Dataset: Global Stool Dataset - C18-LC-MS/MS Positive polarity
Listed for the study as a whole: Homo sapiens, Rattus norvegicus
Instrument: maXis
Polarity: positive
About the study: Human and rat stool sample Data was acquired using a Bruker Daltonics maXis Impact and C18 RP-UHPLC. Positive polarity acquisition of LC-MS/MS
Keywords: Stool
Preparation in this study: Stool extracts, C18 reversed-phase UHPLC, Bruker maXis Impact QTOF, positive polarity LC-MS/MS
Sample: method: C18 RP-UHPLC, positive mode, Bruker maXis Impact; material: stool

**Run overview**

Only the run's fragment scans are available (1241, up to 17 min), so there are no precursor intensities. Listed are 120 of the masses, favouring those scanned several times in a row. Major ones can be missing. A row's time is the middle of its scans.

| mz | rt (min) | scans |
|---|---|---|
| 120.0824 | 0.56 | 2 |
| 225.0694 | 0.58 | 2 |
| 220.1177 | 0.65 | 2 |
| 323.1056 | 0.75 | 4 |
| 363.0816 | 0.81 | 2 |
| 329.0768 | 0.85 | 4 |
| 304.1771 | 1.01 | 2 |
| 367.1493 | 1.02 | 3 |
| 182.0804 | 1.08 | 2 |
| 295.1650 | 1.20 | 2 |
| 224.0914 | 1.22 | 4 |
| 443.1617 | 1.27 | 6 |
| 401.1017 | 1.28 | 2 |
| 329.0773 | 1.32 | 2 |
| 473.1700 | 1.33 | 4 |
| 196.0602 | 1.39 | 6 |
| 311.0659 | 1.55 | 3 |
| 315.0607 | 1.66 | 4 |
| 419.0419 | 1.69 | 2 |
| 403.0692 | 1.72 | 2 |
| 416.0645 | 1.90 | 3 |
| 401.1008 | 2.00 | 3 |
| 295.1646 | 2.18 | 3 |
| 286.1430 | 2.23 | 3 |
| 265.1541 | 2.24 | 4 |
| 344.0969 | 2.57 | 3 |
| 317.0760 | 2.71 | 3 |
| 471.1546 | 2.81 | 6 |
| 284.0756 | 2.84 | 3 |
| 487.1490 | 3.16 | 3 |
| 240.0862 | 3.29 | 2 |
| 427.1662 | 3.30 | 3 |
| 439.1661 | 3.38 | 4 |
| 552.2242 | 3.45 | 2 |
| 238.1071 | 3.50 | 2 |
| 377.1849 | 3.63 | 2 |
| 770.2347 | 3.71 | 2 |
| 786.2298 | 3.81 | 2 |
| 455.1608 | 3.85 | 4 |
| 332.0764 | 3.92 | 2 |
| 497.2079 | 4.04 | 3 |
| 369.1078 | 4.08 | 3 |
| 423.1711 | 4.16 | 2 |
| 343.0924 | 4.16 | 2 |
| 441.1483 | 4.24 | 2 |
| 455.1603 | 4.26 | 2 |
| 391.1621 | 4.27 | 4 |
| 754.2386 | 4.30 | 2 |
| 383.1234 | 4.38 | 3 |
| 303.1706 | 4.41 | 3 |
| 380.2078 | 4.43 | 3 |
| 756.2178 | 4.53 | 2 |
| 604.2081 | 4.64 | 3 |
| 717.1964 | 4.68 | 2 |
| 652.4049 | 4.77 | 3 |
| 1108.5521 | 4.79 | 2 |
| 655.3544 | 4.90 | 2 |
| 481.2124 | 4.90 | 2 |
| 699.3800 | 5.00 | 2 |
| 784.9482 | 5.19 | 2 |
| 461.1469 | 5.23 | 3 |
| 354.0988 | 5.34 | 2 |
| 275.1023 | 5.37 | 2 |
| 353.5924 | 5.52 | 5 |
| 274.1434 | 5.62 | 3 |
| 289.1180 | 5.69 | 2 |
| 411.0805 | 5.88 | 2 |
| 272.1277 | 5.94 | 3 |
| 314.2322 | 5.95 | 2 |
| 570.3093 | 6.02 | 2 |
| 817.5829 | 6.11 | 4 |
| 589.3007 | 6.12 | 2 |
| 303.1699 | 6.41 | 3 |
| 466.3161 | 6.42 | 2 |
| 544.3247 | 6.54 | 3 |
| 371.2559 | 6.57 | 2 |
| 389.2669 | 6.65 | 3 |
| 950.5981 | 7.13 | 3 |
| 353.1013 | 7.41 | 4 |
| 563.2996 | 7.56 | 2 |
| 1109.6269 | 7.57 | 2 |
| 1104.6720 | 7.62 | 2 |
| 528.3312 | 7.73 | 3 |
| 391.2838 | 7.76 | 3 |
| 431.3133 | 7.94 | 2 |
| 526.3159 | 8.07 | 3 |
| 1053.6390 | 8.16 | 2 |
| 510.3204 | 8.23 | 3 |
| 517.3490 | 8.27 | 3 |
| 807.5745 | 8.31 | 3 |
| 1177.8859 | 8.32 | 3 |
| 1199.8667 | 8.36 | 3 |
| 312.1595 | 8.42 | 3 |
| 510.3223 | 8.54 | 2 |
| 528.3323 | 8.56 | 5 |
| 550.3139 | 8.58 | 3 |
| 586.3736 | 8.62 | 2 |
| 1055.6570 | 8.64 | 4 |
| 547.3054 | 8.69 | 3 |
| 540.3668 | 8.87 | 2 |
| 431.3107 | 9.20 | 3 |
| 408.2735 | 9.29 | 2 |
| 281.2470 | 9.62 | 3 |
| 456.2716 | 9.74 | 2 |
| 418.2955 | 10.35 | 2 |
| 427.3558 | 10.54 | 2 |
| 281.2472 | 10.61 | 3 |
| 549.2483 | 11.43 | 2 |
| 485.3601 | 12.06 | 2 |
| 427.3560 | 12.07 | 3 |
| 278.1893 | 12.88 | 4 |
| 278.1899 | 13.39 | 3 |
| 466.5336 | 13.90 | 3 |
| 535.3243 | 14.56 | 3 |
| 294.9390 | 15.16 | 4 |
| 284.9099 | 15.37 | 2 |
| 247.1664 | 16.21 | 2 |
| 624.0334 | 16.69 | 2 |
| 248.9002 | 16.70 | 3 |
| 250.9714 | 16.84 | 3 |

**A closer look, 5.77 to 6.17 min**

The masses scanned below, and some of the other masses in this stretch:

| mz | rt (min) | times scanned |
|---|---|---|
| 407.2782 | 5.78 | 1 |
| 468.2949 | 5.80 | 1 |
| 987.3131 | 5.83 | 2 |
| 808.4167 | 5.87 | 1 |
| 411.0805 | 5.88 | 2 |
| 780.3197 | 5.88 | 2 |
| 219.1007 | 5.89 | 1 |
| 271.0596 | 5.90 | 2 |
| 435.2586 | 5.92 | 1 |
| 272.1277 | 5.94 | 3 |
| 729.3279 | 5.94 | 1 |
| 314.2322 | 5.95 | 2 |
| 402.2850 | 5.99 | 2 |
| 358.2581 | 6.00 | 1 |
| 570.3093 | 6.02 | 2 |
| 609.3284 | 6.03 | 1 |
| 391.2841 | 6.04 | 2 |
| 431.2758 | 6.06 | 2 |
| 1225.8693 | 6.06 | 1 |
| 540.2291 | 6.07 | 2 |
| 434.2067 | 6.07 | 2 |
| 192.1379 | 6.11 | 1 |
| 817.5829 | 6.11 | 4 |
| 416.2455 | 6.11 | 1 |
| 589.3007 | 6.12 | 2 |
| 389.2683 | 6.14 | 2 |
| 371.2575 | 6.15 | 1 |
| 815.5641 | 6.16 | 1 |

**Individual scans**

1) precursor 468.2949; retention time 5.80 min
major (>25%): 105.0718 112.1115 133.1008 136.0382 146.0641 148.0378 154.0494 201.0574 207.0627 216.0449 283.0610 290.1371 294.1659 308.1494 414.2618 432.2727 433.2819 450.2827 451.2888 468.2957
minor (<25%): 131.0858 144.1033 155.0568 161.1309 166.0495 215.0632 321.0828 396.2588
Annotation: The ion is C25H42NO7+. Confidence 0.91.
Peak formulas, by exact mass:
  112.1115 C7H14N+
  131.0858 C10H11+
  133.1008 C10H13+
  136.0382 C7H6NO2+
  154.0494 C7H8NO3+
  155.0568 C7H9NO3+•
  166.0495 C8H8NO3+
  308.1494 C16H22NO5+
  414.2618 C25H36NO4+ (3 H2O lost)
  432.2727 C25H38NO5+ (2 H2O lost)
  433.2819 C25H39NO5+•
  450.2827 C25H40NO6+ (H2O lost)
  468.2957 precursor

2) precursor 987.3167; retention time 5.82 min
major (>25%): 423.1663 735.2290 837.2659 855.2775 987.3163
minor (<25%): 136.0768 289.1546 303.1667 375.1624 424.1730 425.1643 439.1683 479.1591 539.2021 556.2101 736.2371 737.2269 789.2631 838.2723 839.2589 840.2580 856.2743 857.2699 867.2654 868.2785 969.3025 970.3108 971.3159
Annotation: Precursor loses H2O to 969.3025, C5H8O4 to 855.2775.

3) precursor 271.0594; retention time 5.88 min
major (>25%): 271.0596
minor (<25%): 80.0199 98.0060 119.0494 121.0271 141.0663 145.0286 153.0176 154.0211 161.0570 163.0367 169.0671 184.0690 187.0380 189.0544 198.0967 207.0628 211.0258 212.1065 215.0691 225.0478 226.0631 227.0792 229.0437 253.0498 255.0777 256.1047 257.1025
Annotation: The ion is C15H11O5+. Confidence 1.00.
Peak formulas, by exact mass:
  119.0494 C8H7O+
  145.0286 C9H5O2+
  153.0176 C7H5O4+
  187.0380 C11H7O3+ (C4H4O2 lost)
  189.0544 C11H9O3+ (C4H2O2 lost)
  215.0691 C13H11O3+ (C2O2 lost)
  253.0498 C15H9O4+ (H2O lost)
  271.0596 precursor

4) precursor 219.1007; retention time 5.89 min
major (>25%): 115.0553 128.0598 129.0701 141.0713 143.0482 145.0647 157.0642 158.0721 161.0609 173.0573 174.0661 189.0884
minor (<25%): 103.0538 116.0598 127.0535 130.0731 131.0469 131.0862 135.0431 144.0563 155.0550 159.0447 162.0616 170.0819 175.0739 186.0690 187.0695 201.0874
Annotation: By mass alone: 129.0701 C10H9+, 127.0535 C10H7+, 103.0538 C8H7+.

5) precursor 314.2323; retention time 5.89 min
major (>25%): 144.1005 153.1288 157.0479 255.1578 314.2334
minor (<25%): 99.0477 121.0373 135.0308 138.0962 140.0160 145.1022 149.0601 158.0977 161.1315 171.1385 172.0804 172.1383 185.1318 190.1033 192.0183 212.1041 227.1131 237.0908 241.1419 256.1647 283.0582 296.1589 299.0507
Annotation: Ion formula probably C17H32NO4+.

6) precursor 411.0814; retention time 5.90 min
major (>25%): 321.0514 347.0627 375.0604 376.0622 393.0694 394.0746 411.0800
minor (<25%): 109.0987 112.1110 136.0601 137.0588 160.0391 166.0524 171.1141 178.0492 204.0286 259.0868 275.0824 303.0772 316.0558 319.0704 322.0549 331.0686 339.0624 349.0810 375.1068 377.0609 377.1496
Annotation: Ion formula probably C20H15N2O8+. Confidence 0.57.
Peak formulas, by exact mass:
  137.0588 C8H9O2+
  160.0391 C9H6NO2+
  178.0492 C9H8NO3+
  204.0286 C10H6NO4+
  259.0868 C17H11N2O+
  275.0824 C17H11N2O2+
  303.0772 C18H11N2O3+
  316.0558 C16H12O7+•
  319.0704 C18H11N2O4+ (C2H4O4 lost)
  321.0514 C17H9N2O5+ (C3H6O3 lost)
  347.0627 C16H13NO8+•
  349.0810 C19H13N2O5+ (CH2O3 lost)
  375.0604 C20H11N2O6+ (2 H2O lost)
  393.0694 C20H13N2O7+ (H2O lost)
  411.0800 precursor

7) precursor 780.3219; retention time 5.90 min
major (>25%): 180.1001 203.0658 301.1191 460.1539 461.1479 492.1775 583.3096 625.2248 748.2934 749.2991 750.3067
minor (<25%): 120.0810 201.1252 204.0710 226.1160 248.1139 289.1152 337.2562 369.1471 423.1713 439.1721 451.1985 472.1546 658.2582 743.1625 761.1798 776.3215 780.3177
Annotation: Precursor loses CH4O to 748.2934. By mass alone: 120.0810 C8H10N+. Often a marker: 120.0810 (phenylalanine immonium); isomers are possible.

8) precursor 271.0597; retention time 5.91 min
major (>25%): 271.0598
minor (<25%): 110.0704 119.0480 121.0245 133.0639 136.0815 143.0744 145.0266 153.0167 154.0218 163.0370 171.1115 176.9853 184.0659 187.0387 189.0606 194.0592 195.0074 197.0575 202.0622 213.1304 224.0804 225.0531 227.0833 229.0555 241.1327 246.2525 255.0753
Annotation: The ion is C15H11O5+.

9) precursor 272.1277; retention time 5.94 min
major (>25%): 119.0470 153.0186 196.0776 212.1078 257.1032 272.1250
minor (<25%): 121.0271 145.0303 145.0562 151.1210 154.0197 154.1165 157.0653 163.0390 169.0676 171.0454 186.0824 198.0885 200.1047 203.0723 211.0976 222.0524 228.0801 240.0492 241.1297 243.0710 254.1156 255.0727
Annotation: Ion formula probably C16H18NO3+.

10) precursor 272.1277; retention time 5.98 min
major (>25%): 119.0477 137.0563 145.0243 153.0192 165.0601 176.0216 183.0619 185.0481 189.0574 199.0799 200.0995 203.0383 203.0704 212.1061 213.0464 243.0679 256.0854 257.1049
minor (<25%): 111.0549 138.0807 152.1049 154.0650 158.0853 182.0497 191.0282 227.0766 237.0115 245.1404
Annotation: Ion formula probably C16H18NO3+.

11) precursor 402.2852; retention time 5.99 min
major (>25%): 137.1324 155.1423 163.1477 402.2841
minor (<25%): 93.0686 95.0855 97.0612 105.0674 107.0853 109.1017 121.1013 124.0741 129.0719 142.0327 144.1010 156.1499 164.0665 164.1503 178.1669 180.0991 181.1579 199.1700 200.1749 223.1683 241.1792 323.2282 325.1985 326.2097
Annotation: Likely formula C21H39NO6 ([M+H]+, ion C21H40NO6+). Confidence 0.85.
Peak formulas, by exact mass:
  95.0855 C7H11+
  107.0853 C8H11+
  109.1017 C8H13+
  121.1013 C9H13+
  137.1324 C10H17+
  144.1010 C7H14NO2+
  155.1423 C10H19O+
  163.1477 C12H19+
  181.1579 C12H21O+
  223.1683 C14H23O2+
  241.1792 C14H25O3+
  325.1985 C18H29O5+
  402.2841 precursor

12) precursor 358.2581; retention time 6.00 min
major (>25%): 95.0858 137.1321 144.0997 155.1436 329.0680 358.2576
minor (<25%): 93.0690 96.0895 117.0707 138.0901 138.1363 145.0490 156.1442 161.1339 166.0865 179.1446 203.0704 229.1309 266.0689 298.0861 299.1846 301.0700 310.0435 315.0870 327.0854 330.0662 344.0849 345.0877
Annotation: Ion formula probably C19H36NO5+. Confidence 0.53.
Peak formulas, by exact mass:
  93.0690 C7H9+
  95.0858 C7H11+
  137.1321 C10H17+
  138.0901 C8H12NO+
  145.0490 C6H9O4+
  155.1436 C10H19O+
  166.0865 C9H12NO2+
  299.1846 C16H27O5+ (C3H9N lost)
  358.2576 precursor

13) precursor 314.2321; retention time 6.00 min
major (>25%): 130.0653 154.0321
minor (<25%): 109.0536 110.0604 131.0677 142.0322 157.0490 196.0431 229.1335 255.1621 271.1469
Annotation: Ion formula probably C17H32NO4+. This scan alone may not settle the call. Confidence 0.74.
Peak formulas, by exact mass:
  110.0604 C6H8NO+
  130.0653 C9H8N+
  157.0490 C7H9O4+

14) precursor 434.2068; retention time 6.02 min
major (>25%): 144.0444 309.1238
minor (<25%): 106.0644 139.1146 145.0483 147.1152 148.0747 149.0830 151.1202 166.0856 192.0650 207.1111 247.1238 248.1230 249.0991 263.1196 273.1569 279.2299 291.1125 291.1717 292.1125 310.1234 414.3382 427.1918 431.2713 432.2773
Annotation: Likely formula C25H27N3O4 ([M+H]+, ion C25H28N3O4+). Confidence 0.77.
Peak formulas, by exact mass:
  106.0644 C7H8N+
  144.0444 C9H6NO+
  148.0747 C9H10NO+
  166.0856 C9H12NO2+
  192.0650 C10H10NO3+
  207.1111 C11H15N2O2+
  247.1238 C17H15N2+
  291.1125 C18H15N2O2+
  292.1125 C22H14N+
  309.1238 C18H17N2O3+
  310.1234 C22H16NO+

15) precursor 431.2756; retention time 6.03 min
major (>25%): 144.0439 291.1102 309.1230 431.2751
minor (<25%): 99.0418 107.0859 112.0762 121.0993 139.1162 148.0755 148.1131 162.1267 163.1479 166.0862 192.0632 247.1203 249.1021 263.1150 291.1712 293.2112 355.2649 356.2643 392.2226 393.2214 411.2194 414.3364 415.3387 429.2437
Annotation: By mass alone: 163.1479 C12H19+, 162.1267 C11H16N+, 112.0762 C6H10NO+, 107.0859 C8H11+.

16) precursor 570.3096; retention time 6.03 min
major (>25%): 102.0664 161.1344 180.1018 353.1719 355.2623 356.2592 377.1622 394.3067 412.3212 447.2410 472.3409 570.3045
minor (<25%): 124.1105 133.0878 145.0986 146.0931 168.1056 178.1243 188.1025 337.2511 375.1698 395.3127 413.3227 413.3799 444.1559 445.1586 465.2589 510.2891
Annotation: Likely formula C29H47NO8S ([M+H]+, ion C29H48NO8S+). Confidence 0.86. Likely class: Steroids and steroid derivatives. This scan alone may not settle the call.
Peak formulas, by exact mass:
  180.1018 C10H14NO2+
  337.2511 C24H33O+
  355.2623 C24H35O2+
  375.1698 C17H29NO6S+•
  377.1622 C17H29O7S+
  394.3067 C24H42O4+•
  447.2410 C22H39O7S+
  472.3409 C29H46NO4+ (H2O4S lost)
  510.2891 C27H44NO6S+ (C2H4O2 lost)
  570.3045 precursor

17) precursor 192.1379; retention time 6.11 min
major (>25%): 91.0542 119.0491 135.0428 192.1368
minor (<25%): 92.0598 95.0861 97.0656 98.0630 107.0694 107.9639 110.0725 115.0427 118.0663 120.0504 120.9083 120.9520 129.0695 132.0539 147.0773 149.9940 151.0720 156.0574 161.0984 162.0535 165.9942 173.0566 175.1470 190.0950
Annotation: The ion is C12H18NO+.

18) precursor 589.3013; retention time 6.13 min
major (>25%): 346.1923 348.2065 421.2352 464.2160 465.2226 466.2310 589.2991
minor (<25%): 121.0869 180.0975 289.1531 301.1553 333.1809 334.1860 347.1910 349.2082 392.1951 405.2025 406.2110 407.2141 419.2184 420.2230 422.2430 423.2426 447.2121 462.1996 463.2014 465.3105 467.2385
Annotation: Likely formula C33H40N4O6 ([M+H]+, ion C33H41N4O6+). Confidence 0.85. Likely class: Tetrapyrroles and derivatives.
Peak formulas, by exact mass:
  180.0975 C5H14N3O4+
  289.1531 C16H21N2O3+
  301.1553 C17H21N2O3+
  333.1809 C18H25N2O4+
  347.1910 C14H27N4O6+
  348.2065 C22H26N3O+
  392.1951 C23H26N3O3+
  405.2025 C21H29N2O6+
  406.2110 C24H28N3O3+
  422.2430 C25H32N3O3+
  447.2121 C26H29N3O4+•
  462.1996 C26H28N3O5+
  463.2014 C30H27N2O3+
  464.2160 C26H30N3O5+
  465.2226 C26H31N3O5+•
  466.2310 C26H32N3O5+
  589.2991 precursor
Candidates for C33H40N4O6 [M+H]+, with the chance of each:
  CC=C1C(=CC2=NC(=Cc3[nH]c(CC4NC(=O)C(CC)=C4C)c(C)c3CCC(=O)O)C(CCC(=O)O)=C2C)NC(=O)C1C (in silico), p=13%
  other, p=87%

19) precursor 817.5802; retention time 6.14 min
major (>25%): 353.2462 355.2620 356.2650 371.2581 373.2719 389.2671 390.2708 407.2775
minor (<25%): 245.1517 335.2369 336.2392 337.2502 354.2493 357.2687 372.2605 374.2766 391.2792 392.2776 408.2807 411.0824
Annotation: The ion is C48H81O10+. Confidence 0.96. Likely class: Steroids and steroid derivatives.
Peak formulas, by exact mass:
  245.1517 C16H21O2+
  335.2369 C24H31O+
  337.2502 C24H33O+
  353.2462 C24H33O2+
  355.2620 C24H35O2+
  371.2581 C24H35O3+
  373.2719 C24H37O3+
  389.2671 C24H37O4+
  407.2775 C24H39O5+

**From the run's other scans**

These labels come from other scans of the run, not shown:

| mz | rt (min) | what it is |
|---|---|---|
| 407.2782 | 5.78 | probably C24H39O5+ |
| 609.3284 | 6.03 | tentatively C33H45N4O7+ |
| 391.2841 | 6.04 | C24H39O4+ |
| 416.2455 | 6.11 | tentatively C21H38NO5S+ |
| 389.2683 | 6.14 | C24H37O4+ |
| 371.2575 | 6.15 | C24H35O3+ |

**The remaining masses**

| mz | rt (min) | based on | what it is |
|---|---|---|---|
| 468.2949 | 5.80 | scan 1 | C25H42NO7+ |
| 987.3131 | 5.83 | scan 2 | unknown |
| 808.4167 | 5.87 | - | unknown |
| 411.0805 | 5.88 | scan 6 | tentatively C20H15N2O8+ |
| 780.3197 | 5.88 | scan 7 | unknown |
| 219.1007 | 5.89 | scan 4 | unknown |
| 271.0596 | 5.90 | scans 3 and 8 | C15H11O5+ |
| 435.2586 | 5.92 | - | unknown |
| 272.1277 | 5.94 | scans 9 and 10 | tentatively C16H18NO3+ |
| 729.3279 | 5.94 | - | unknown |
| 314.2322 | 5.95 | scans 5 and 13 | tentatively C17H32NO4+ |
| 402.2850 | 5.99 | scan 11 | probably C21H39NO6 [M+H]+ |
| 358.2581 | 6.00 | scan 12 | tentatively C19H36NO5+ |
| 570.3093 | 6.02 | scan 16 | probably C29H47NO8S [M+H]+ |
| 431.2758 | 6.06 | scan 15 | unknown |
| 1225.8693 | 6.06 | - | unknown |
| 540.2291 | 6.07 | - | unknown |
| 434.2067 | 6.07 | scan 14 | probably C25H27N3O4 [M+H]+ |
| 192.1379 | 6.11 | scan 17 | probably C12H18NO+ |
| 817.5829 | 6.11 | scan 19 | C48H81O10+ |
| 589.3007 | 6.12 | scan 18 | probably C33H40N4O6 [M+H]+ |
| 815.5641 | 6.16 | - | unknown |